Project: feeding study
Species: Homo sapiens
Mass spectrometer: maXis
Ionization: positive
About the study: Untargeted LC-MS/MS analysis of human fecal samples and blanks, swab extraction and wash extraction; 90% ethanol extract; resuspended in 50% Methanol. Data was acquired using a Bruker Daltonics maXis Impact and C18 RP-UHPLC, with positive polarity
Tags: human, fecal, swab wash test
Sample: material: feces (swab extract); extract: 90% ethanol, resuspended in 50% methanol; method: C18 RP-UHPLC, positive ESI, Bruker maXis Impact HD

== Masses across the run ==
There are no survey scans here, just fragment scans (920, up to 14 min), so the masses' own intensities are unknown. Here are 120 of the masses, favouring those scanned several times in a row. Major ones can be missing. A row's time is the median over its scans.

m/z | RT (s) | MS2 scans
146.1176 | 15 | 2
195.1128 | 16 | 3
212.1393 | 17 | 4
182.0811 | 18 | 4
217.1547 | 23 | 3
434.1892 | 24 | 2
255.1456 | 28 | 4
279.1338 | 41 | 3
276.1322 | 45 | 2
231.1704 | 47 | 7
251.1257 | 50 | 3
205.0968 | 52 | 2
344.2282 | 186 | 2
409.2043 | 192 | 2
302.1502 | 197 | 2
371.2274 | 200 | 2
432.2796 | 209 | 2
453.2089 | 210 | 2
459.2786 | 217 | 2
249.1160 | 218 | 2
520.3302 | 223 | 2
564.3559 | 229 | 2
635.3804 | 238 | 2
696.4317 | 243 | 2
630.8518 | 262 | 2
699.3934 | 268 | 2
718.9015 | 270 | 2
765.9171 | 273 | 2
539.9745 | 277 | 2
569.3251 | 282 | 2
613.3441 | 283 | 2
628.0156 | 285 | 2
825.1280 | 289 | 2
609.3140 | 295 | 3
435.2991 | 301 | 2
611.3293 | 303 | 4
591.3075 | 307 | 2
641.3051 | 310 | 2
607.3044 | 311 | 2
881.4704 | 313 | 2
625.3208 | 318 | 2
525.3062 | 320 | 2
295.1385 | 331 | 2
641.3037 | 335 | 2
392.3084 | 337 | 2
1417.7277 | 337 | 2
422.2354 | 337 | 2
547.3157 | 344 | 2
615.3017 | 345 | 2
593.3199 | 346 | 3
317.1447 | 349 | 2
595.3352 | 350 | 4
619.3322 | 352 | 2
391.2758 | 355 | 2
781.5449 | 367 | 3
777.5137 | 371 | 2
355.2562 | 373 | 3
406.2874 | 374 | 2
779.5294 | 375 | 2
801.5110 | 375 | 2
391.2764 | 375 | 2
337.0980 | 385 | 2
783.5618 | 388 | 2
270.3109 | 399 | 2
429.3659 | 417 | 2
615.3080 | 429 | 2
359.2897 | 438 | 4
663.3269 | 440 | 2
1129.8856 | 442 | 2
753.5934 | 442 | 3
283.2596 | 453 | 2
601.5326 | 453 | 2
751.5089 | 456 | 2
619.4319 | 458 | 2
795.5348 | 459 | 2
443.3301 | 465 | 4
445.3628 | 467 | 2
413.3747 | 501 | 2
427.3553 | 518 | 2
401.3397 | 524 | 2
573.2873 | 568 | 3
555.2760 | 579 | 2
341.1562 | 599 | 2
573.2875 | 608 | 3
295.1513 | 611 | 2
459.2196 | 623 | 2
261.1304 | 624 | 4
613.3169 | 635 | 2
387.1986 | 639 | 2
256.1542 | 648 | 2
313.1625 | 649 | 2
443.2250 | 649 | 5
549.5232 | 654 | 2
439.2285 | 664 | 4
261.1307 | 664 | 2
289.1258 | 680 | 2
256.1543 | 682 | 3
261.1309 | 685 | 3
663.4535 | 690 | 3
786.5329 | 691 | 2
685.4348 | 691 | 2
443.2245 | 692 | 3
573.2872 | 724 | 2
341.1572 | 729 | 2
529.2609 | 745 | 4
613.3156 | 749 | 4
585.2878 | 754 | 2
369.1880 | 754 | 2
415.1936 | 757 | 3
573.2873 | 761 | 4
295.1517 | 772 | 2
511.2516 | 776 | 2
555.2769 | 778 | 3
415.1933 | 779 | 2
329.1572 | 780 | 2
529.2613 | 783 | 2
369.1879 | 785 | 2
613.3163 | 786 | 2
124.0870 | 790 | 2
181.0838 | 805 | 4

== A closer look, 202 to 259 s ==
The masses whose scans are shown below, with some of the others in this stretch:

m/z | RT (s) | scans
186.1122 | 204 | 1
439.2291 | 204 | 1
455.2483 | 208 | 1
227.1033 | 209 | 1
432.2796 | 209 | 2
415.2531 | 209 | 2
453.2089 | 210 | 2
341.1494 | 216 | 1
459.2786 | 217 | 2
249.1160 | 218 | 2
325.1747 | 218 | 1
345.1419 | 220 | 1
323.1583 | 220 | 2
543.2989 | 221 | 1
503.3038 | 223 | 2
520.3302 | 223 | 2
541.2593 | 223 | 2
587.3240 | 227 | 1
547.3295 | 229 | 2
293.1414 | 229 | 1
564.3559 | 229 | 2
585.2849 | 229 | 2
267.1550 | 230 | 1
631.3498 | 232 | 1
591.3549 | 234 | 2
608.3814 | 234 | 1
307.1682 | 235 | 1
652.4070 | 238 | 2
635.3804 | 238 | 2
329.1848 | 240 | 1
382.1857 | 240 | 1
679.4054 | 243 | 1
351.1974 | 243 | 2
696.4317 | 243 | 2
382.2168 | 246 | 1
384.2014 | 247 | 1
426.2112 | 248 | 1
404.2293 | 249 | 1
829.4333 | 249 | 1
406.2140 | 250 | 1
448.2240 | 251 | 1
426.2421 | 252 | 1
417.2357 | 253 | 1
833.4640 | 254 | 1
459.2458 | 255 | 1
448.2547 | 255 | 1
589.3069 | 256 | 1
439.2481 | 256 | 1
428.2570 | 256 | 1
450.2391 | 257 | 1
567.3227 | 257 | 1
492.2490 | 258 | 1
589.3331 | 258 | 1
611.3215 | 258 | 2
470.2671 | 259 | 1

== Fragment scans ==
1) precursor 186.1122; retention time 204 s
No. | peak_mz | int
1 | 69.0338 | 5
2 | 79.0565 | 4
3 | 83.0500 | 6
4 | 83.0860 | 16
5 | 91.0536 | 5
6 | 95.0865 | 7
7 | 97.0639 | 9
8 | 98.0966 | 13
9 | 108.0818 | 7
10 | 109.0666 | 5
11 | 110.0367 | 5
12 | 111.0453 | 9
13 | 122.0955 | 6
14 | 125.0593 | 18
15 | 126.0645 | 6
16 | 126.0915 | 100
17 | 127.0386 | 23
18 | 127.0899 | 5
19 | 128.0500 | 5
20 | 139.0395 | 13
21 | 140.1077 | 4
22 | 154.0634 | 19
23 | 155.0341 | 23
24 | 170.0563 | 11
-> Ion C9H16NO3+, likely [M+H]+ of C9H15NO3; structure open.
Assigned peaks:
m/z 69.0338 C4H5O+
m/z 83.0500 C5H7O+
m/z 83.0860 C6H11+
m/z 91.0536 C7H7+
m/z 95.0865 C7H11+ (loss of C2H5NO3)
m/z 97.0639 C6H9O+ (loss of C3H7NO2)
m/z 98.0966 C6H12N+ (loss of C3H4O3)
m/z 108.0818 C7H10N+ (loss of C2H6O3)
m/z 122.0955 C8H12N+ (loss of CH2O2 + H2O)
m/z 125.0593 C7H9O2+ (loss of C2H7NO)
m/z 126.0915 C7H12NO+ (loss of C2H4O2)
m/z 127.0386 C6H7O3+ (loss of C3H9N)
m/z 140.1077 C8H14NO+ (loss of CH2O2)

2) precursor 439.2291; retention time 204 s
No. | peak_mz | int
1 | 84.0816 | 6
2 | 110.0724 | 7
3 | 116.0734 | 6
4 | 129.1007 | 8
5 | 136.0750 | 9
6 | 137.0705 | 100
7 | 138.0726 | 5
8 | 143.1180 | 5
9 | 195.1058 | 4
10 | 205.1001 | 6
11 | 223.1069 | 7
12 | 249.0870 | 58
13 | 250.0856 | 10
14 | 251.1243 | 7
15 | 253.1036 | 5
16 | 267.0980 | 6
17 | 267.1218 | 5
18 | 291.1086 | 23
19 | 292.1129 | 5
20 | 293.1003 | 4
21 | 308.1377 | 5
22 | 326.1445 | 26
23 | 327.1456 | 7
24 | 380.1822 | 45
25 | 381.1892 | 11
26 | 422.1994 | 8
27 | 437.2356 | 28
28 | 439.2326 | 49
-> Fragments with one fitting formula: 84.0816 C5H10N+.

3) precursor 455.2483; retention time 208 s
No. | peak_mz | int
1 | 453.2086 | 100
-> Ion formula probably C20H39O11+. This scan alone may not settle the call. Some main peaks are unassigned, so the spectrum may be mixed.

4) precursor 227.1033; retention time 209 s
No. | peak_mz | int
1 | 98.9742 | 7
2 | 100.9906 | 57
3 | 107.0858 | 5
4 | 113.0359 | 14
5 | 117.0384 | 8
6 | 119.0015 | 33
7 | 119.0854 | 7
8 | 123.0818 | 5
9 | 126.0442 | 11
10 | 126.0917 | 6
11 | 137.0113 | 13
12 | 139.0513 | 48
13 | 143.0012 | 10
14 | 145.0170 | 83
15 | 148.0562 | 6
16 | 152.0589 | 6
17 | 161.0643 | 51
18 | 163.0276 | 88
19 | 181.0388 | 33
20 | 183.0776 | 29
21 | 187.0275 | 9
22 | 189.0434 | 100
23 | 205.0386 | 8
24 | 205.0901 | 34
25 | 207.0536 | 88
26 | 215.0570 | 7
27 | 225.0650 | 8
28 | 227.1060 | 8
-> Fragments with one fitting formula: 119.0854 C9H11+, 107.0858 C8H11+.

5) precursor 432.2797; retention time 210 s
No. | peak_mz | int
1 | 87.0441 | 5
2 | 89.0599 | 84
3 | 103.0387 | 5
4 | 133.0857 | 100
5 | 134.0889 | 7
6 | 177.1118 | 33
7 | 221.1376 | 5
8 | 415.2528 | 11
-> [M+NH4]+ of C18H38O10, probably Nonaethylene glycol, OCCOCCOCCOCCOCCOCCOCCOCCOCCO.
Assigned peaks:
m/z 87.0441 C4H7O2+
m/z 89.0599 C4H9O2+ (piece *CCOCCO)
m/z 103.0387 C4H7O3+
m/z 133.0857 C6H13O3+ (piece *CCOCCOCCO)
m/z 177.1118 C8H17O4+ (piece *CCOCCOCCOCCO)
m/z 221.1376 C10H21O5+ (piece *CCOCCOCCOCCOCCO)
m/z 415.2528 C18H39O10+ (loss of NH3)
Candidates for C18H38O10 [M+NH4]+, with the chance of each:
Nonaethylene glycol, OCCOCCOCCOCCOCCOCCOCCOCCOCCO 88%
none of these 12%

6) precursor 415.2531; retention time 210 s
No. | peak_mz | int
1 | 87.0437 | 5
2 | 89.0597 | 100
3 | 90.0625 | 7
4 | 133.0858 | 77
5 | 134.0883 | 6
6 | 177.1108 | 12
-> Comes out with scan 5, and together they fit one molecule, C18H38O10, as [M+NH4]+ there and [M+H]+ here. C18H38O10, [M+H]+: Nonaethylene glycol or an isomer (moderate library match). OCCOCCOCCOCCOCCOCCOCCOCCOCCO.
Assigned peaks:
m/z 87.0437 C4H7O2+
m/z 89.0597 C4H9O2+
m/z 133.0858 C6H13O3+
m/z 177.1108 C8H17O4+

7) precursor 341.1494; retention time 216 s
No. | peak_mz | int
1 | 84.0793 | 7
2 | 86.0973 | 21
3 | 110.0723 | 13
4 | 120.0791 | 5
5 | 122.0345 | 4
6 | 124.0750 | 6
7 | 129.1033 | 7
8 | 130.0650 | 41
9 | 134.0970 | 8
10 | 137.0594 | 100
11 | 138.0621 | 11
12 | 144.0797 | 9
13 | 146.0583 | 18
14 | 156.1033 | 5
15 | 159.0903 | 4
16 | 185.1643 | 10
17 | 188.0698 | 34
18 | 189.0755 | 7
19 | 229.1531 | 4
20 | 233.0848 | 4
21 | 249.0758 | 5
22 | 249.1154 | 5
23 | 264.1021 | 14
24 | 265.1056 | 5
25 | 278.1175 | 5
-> Tentatively COc1cc(CNC(Cc2c[nH]c3ccccc23)C(=O)O)ccc1O (C19H20N2O4, [M+H]+).
Assigned peaks:
m/z 84.0793 C5H10N+
m/z 86.0973 C5H12N+
m/z 124.0750 C7H10NO+
m/z 130.0650 C9H8N+
m/z 134.0970 C9H12N+
m/z 144.0797 C10H10N+
m/z 159.0903 C10H11N2+
m/z 188.0698 C11H10NO2+
m/z 264.1021 C17H14NO2+ (loss of C2H7NO2)
m/z 278.1175 C18H16NO2+ (loss of CH5NO2)
Candidates for C19H20N2O4 [M+H]+, with the chance of each:
COc1cc(CNC(Cc2c[nH]c3ccccc23)C(=O)O)ccc1O 55%
none of these 45%

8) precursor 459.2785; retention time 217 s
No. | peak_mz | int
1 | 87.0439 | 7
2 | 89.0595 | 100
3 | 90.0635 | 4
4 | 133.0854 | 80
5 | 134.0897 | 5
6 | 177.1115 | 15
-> [M+H]+ of C20H42O11. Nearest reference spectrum decaethylene glycol, OCCOCCOCCOCCOCCOCCOCCOCCOCCOCCO; the fit is partial, so an isomer is as likely.
Assigned peaks:
m/z 87.0439 C4H7O2+
m/z 89.0595 C4H9O2+
m/z 133.0854 C6H13O3+
m/z 177.1115 C8H17O4+

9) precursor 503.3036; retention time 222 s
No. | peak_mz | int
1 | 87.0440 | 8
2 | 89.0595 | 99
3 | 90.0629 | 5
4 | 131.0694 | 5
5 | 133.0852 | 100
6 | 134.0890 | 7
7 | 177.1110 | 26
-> [M+H]+, C22H46O12, OCCOCCOCCOCCOCCOCCOCCOCCOCCOCCOCCO, undecaethylene glycol [level 2].
Assigned peaks:
m/z 87.0440 C4H7O2+
m/z 89.0595 C4H9O2+ (piece *CCOCCO)
m/z 131.0694 C6H11O3+
m/z 133.0852 C6H13O3+ (piece *CCOCCOCCO)
m/z 177.1110 C8H17O4+ (piece *CCOCCOCCOCCO)

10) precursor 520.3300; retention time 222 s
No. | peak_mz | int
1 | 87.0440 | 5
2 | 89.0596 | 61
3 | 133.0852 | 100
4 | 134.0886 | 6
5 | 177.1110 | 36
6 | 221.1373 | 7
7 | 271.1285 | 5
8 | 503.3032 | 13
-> Elutes with scan 9, and the two masses fit one molecule, C22H46O12, as [M+H]+ there and [M+NH4]+ here. Level 2: undecaethylene glycol | C22H46O12 | [M+NH4]+ | OCCOCCOCCOCCOCCOCCOCCOCCOCCOCCOCCO.
Assigned peaks:
m/z 87.0440 C4H7O2+
m/z 89.0596 C4H9O2+ (piece *CCOCCO)
m/z 133.0852 C6H13O3+ (piece *CCOCCOCCO)
m/z 177.1110 C8H17O4+ (piece *CCOCCOCCOCCO)
m/z 221.1373 C10H21O5+ (piece *CCOCCOCCOCCOCCO)
m/z 503.3032 C22H47O12+ (loss of NH3)

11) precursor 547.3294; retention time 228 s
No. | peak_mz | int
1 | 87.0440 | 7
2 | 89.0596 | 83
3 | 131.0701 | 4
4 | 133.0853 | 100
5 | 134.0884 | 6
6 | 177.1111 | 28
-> [M+H]+ of C24H50O13, probably dodecaethylene glycol, OCCOCCOCCOCCOCCOCCOCCOCCOCCOCCOCCOCCO.
Assigned peaks:
m/z 87.0440 C4H7O2+
m/z 89.0596 C4H9O2+ (piece *CCOCCO)
m/z 131.0701 C6H11O3+
m/z 133.0853 C6H13O3+ (piece *CCOCCOCCO)
m/z 177.1111 C8H17O4+ (piece *CCOCCOCCOCCO)
Candidates for C24H50O13 [M+H]+, with the chance of each:
dodecaethylene glycol, OCCOCCOCCOCCOCCOCCOCCOCCOCCOCCOCCOCCO 83%
none of these 17%

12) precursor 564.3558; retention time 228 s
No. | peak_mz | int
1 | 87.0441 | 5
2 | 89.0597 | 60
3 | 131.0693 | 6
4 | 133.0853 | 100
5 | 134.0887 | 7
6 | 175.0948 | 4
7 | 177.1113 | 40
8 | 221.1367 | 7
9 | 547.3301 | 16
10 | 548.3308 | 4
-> Appears at about the same time as scan 11, and together they fit one molecule, C24H50O13, as [M+H]+ there and [M+NH4]+ here. C24H50O13, seen as [M+NH4]+. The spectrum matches dodecaethylene glycol, C(COCCOCCOCCOCCOCCO)OCCOCCOCCOCCOCCOCCO (MSI level 2).
Assigned peaks:
m/z 87.0441 C4H7O2+
m/z 89.0597 C4H9O2+ (piece *CCOCCO)
m/z 131.0693 C6H11O3+
m/z 133.0853 C6H13O3+ (piece *CCOCCOCCO)
m/z 175.0948 C8H15O4+
m/z 177.1113 C8H17O4+ (piece *CCOCCOCCOCCO)
m/z 221.1367 C10H21O5+ (piece *CCOCCOCCOCCOCCO)
m/z 547.3301 C24H51O13+ (loss of NH3)

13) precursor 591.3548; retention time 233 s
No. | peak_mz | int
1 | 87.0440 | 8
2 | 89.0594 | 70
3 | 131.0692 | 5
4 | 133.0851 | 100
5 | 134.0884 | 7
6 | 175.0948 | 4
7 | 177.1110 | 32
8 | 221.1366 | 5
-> Level 2: HO-PEG13-OH | C26H54O14 | [M+H]+ | C(COCCOCCOCCOCCOCCOCCOCCOCCOCCOCCO)OCCOCCO.
Assigned peaks:
m/z 87.0440 C4H7O2+
m/z 89.0594 C4H9O2+ (piece *CCOCCO)
m/z 131.0692 C6H11O3+
m/z 133.0851 C6H13O3+ (piece *CCOCCOCCO)
m/z 175.0948 C8H15O4+
m/z 177.1110 C8H17O4+ (piece *CCOCCOCCOCCO)
m/z 221.1366 C10H21O5+ (piece *CCOCCOCCOCCOCCO)

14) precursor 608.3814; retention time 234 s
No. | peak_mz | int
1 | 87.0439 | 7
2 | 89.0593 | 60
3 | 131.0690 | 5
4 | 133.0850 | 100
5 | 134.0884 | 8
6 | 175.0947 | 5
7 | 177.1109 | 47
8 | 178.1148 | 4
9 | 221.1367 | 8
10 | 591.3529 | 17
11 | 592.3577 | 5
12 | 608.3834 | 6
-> Appears at about the same time as scan 13, and together they fit one molecule, C26H54O14, as [M+H]+ there and [M+NH4]+ here. [M+NH4]+ of C26H54O14. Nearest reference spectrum HO-PEG13-OH, OCCOCCOCCOCCOCCOCCOCCOCCOCCOCCOCCOCCOCCO; the fit is partial, so an isomer is as likely.
Assigned peaks:
m/z 87.0439 C4H7O2+
m/z 89.0593 C4H9O2+
m/z 133.0850 C6H13O3+
m/z 177.1109 C8H17O4+
m/z 221.1367 C10H21O5+
m/z 591.3529 C26H55O14+ (loss of NH3)
m/z 608.3834 precursor

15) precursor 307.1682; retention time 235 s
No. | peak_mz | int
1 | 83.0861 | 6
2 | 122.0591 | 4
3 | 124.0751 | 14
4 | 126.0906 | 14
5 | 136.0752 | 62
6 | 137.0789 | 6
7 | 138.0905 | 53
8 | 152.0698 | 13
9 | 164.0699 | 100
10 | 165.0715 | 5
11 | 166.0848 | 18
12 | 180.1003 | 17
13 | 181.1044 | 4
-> The ion is C16H23N2O4+.
Assigned peaks:
m/z 83.0861 C6H11+
m/z 122.0591 C7H8NO+
m/z 124.0751 C7H10NO+
m/z 126.0906 C7H12NO+
m/z 136.0752 C8H10NO+
m/z 138.0905 C8H12NO+
m/z 152.0698 C8H10NO2+
m/z 164.0699 C9H10NO2+
m/z 166.0848 C9H12NO2+
m/z 180.1003 C10H14NO2+

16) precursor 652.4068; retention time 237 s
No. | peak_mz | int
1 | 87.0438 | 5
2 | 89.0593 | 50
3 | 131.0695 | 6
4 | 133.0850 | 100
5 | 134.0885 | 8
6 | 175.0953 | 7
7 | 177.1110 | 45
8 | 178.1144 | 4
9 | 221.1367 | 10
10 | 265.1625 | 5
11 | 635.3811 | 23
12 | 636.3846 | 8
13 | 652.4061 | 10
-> [M+NH4]+ of C28H58O15. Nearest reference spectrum HO-PEG14-OH, C(COCCOCCOCCOCCOCCOCCOCCOCCOCCOCCOCCO)OCCOCCO; the fit is partial, so an isomer is as likely.
Assigned peaks:
m/z 87.0438 C4H7O2+
m/z 89.0593 C4H9O2+
m/z 131.0695 C6H11O3+
m/z 133.0850 C6H13O3+
m/z 175.0953 C8H15O4+
m/z 177.1110 C8H17O4+
m/z 221.1367 C10H21O5+
m/z 652.4061 precursor

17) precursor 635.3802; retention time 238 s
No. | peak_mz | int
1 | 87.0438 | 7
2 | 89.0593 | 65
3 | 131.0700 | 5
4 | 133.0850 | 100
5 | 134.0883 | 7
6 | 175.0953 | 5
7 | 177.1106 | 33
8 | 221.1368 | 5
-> Elutes with scan 16, and together they fit one molecule, C28H58O15, as [M+NH4]+ there and [M+H]+ here. [M+H]+ of C28H58O15, probably HO-PEG14-OH, OCCOCCOCCOCCOCCOCCOCCOCCOCCOCCOCCOCCOCCOCCO.
Assigned peaks:
m/z 87.0438 C4H7O2+
m/z 89.0593 C4H9O2+ (piece *CCOCCO)
m/z 131.0700 C6H11O3+
m/z 133.0850 C6H13O3+ (piece *CCOCCOCCO)
m/z 175.0953 C8H15O4+
m/z 177.1106 C8H17O4+ (piece *CCOCCOCCOCCO)
m/z 221.1368 C10H21O5+ (piece *CCOCCOCCOCCOCCO)
Candidates for C28H58O15 [M+H]+, with the chance of each:
HO-PEG14-OH, OCCOCCOCCOCCOCCOCCOCCOCCOCCOCCOCCOCCOCCOCCO 82%
none of these 18%

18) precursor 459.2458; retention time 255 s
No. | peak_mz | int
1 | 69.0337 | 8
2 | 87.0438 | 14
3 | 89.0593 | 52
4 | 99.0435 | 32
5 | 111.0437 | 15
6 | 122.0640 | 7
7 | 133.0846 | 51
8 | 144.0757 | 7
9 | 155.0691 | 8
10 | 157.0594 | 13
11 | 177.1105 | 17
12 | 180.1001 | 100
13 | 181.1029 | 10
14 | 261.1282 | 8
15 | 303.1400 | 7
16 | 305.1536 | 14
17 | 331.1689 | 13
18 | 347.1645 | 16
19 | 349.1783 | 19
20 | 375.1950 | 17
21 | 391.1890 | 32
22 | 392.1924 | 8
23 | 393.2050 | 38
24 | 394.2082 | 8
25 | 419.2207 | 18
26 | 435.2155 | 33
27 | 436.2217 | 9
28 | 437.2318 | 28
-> Fragments with one fitting formula: 144.0757 C5H10N3O2+, 89.0593 C4H9O2+, 87.0438 C4H7O2+. Possible markers: 89.0593 (polyethylene glycol unit).

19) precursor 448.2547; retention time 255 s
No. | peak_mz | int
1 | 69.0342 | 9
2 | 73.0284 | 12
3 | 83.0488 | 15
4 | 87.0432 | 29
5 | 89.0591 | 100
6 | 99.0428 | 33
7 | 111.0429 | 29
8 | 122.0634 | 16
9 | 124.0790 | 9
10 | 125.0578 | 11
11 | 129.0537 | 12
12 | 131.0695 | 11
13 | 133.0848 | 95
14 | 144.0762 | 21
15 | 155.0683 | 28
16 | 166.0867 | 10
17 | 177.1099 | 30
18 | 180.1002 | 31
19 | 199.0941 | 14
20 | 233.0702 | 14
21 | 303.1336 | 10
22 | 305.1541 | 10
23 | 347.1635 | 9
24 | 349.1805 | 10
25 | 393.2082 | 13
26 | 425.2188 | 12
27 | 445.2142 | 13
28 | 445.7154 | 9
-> Fragments with one fitting formula: 89.0591 C4H9O2+, 87.0432 C4H7O2+, 73.0284 C3H5O2+, 69.0342 C4H5O+. Possible markers: 89.0591 (polyethylene glycol unit).

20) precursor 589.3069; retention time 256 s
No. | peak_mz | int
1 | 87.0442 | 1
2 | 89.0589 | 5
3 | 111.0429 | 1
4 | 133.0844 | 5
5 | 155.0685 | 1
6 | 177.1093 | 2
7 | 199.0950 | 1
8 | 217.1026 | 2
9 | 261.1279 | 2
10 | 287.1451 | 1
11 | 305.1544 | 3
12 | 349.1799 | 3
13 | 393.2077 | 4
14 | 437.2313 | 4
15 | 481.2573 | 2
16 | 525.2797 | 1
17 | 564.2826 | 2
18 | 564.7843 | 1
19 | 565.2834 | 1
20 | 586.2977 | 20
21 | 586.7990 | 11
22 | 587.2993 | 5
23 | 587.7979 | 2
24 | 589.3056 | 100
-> Fragments with one fitting formula: 89.0589 C4H9O2+, 87.0442 C4H7O2+. Possible markers: 89.0589 (polyethylene glycol unit).

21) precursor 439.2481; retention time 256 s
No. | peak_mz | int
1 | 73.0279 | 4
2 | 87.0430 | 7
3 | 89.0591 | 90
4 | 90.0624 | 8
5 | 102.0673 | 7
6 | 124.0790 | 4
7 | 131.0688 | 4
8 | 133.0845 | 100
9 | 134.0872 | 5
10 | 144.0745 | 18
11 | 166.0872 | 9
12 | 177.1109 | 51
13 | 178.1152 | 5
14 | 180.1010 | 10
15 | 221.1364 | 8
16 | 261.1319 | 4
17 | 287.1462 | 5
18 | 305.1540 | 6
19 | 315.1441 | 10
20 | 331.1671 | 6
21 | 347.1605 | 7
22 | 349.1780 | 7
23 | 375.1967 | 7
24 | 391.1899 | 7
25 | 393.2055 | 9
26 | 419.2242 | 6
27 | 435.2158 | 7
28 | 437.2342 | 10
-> Fragments with one fitting formula: 166.0872 C9H12NO2+, 89.0591 C4H9O2+, 87.0430 C4H7O2+. Possible markers: 89.0591 (polyethylene glycol unit).

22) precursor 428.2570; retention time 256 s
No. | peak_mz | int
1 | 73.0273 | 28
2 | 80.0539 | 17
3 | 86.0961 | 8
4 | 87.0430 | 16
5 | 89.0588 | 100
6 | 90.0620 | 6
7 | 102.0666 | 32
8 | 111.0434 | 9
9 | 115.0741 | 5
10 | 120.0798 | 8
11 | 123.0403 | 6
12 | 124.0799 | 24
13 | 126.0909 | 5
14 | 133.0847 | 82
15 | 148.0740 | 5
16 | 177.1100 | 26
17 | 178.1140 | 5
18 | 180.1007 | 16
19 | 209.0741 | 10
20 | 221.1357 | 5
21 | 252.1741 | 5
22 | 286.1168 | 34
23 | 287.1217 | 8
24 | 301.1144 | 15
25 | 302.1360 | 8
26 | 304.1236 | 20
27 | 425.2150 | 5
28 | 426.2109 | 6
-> Fragments with one fitting formula: 89.0588 C4H9O2+, 87.0430 C4H7O2+, 86.0961 C5H12N+, 73.0273 C3H5O2+. Possible markers: 89.0588 (polyethylene glycol unit).

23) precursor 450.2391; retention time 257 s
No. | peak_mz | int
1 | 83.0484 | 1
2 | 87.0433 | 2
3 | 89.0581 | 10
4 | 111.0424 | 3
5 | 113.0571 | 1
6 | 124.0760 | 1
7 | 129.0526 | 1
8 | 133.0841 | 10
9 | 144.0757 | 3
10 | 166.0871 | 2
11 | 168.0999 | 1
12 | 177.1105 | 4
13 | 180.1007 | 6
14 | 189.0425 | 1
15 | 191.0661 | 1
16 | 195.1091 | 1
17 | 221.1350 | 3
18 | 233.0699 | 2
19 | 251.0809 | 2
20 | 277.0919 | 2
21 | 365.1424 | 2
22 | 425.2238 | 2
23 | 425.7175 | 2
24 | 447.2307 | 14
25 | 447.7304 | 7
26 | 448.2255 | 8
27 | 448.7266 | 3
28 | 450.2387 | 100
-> Fragments with one fitting formula: 166.0871 C9H12NO2+, 144.0757 C5H10N3O2+, 87.0433 C4H7O2+.

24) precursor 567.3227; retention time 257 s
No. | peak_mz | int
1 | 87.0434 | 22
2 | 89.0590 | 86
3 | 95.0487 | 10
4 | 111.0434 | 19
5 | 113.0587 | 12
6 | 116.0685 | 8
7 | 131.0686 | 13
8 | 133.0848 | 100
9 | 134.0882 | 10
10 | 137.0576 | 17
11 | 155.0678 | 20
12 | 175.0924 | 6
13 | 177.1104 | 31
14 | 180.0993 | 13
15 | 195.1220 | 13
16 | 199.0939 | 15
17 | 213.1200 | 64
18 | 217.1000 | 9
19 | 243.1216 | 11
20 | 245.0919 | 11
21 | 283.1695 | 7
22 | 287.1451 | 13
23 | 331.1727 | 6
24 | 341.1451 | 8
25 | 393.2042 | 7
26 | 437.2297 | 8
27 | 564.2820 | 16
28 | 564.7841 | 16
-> Fragments with one fitting formula: 89.0590 C4H9O2+, 87.0434 C4H7O2+. Possible markers: 89.0590 (polyethylene glycol unit).

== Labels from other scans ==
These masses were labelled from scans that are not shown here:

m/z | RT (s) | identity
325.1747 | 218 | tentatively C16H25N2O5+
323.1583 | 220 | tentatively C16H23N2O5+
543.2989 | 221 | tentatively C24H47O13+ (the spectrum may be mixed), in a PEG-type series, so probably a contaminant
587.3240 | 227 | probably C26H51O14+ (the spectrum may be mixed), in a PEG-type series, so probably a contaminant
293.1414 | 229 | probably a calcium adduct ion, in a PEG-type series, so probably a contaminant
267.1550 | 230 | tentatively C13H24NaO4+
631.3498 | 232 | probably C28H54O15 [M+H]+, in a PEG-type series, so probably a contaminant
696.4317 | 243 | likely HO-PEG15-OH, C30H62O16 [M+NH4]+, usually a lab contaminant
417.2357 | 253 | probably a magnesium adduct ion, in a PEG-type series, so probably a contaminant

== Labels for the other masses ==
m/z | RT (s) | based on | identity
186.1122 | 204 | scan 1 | probably C9H15NO3 [M+H]+
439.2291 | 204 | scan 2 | unknown
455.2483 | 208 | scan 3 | tentatively C20H39O11+ (the spectrum may be mixed), in a PEG-type series, so probably a contaminant
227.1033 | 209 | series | likely an ethoxylated polymer, one of a series 44.026 Da apart in neutral mass
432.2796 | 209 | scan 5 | likely Nonaethylene glycol, C18H38O10 [M+NH4]+, usually a lab contaminant
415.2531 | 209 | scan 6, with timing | probably [M+H]+ of the molecule that gives 432.2796 (likely Nonaethylene glycol), usually a lab contaminant
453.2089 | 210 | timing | probably [M+K]+ of the molecule that gives 432.2796 (likely Nonaethylene glycol), usually a lab contaminant
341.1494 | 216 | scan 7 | tentatively COc1cc(CNC(Cc2c[nH]c3ccccc23)C(=O)O)ccc1O, C19H20N2O4 [M+H]+
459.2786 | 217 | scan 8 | tentatively decaethylene glycol or an isomer, C20H42O11 [M+H]+, usually a lab contaminant
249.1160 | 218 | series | likely an ethoxylated polymer, one of a series 44.026 Da apart in neutral mass
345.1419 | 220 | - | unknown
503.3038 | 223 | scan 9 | putatively undecaethylene glycol, C22H46O12 [M+H]+, usually a lab contaminant
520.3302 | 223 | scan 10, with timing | probably [M+NH4]+ of the molecule that gives 503.3038 (putatively undecaethylene glycol), usually a lab contaminant
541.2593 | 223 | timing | probably [M+K]+ of the molecule that gives 503.3038 (putatively undecaethylene glycol), usually a lab contaminant
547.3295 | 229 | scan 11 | likely dodecaethylene glycol, C24H50O13 [M+H]+, usually a lab contaminant
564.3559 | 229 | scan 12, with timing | probably [M+NH4]+ of the molecule that gives 547.3295 (likely dodecaethylene glycol), usually a lab contaminant
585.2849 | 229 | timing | probably [M+K]+ of the molecule that gives 547.3295 (likely dodecaethylene glycol), usually a lab contaminant
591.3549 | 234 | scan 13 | putatively HO-PEG13-OH, C26H54O14 [M+H]+, usually a lab contaminant
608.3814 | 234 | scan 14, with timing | probably [M+NH4]+ of the molecule that gives 591.3549 (putatively HO-PEG13-OH), usually a lab contaminant
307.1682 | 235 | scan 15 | C16H23N2O4+
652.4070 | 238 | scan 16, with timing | probably [M+NH4]+ of the molecule that gives 635.3804 (likely HO-PEG14-OH), usually a lab contaminant
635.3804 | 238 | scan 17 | likely HO-PEG14-OH, C28H58O15 [M+H]+, usually a lab contaminant
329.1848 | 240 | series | likely an ethoxylated polymer, one of a series 44.026 Da apart in neutral mass
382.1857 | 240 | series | likely an ethoxylated polymer, one of a series 44.026 Da apart in neutral mass
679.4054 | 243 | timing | probably [M+H]+ of the molecule that gives 696.4317 (likely HO-PEG15-OH), usually a lab contaminant
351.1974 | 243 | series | likely an ethoxylated polymer, one of a series 44.026 Da apart in neutral mass
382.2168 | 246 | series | likely an ethoxylated polymer, one of a series 44.026 Da apart in neutral mass
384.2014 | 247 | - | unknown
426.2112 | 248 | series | likely an ethoxylated polymer, one of a series 44.026 Da apart in neutral mass
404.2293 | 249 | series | likely an ethoxylated polymer, one of a series 44.026 Da apart in neutral mass
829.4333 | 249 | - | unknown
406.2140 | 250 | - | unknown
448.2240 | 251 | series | likely an ethoxylated polymer, one of a series 44.026 Da apart in neutral mass
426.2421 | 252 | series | likely an ethoxylated polymer, one of a series 44.026 Da apart in neutral mass
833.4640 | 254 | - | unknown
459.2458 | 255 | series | likely an ethoxylated polymer, one of a series 44.026 Da apart in neutral mass
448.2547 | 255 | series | likely an ethoxylated polymer, one of a series 44.026 Da apart in neutral mass
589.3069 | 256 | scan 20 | unknown
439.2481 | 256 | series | likely an ethoxylated polymer, one of a series 44.026 Da apart in neutral mass
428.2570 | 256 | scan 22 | unknown
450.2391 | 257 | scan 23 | unknown
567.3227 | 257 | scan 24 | unknown
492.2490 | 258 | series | likely an ethoxylated polymer, one of a series 44.026 Da apart in neutral mass
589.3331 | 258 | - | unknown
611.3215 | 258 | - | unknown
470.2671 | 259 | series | likely an ethoxylated polymer, one of a series 44.026 Da apart in neutral mass

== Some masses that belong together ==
- At 209 s, 3 masses probably come from one molecule, likely Nonaethylene glycol (C18H38O10), usually a lab contaminant: 432.2796 [M+NH4]+, 415.2531 [M+H]+ and 453.2089 [M+K]+.
- At 223 s, 3 masses probably come from one molecule, putatively undecaethylene glycol (C22H46O12), usually a lab contaminant: 503.3038 [M+H]+, 520.3302 [M+NH4]+ and 541.2593 [M+K]+.
- At 229 s, 3 masses probably come from one molecule, likely dodecaethylene glycol (C24H50O13), usually a lab contaminant: 547.3295 [M+H]+, 564.3559 [M+NH4]+ and 585.2849 [M+K]+.
- At 234 s, 2 masses probably come from one molecule, putatively HO-PEG13-OH (C26H54O14), usually a lab contaminant: 591.3549 [M+H]+ and 608.3814 [M+NH4]+.
- At 238 s, 2 masses probably come from one molecule, likely HO-PEG14-OH (C28H58O15), usually a lab contaminant: 635.3804 [M+H]+ and 652.4070 [M+NH4]+.
- At 243 s, 2 masses probably come from one molecule, likely HO-PEG15-OH (C30H62O16), usually a lab contaminant: 696.4317 [M+NH4]+ and 679.4054 [M+H]+.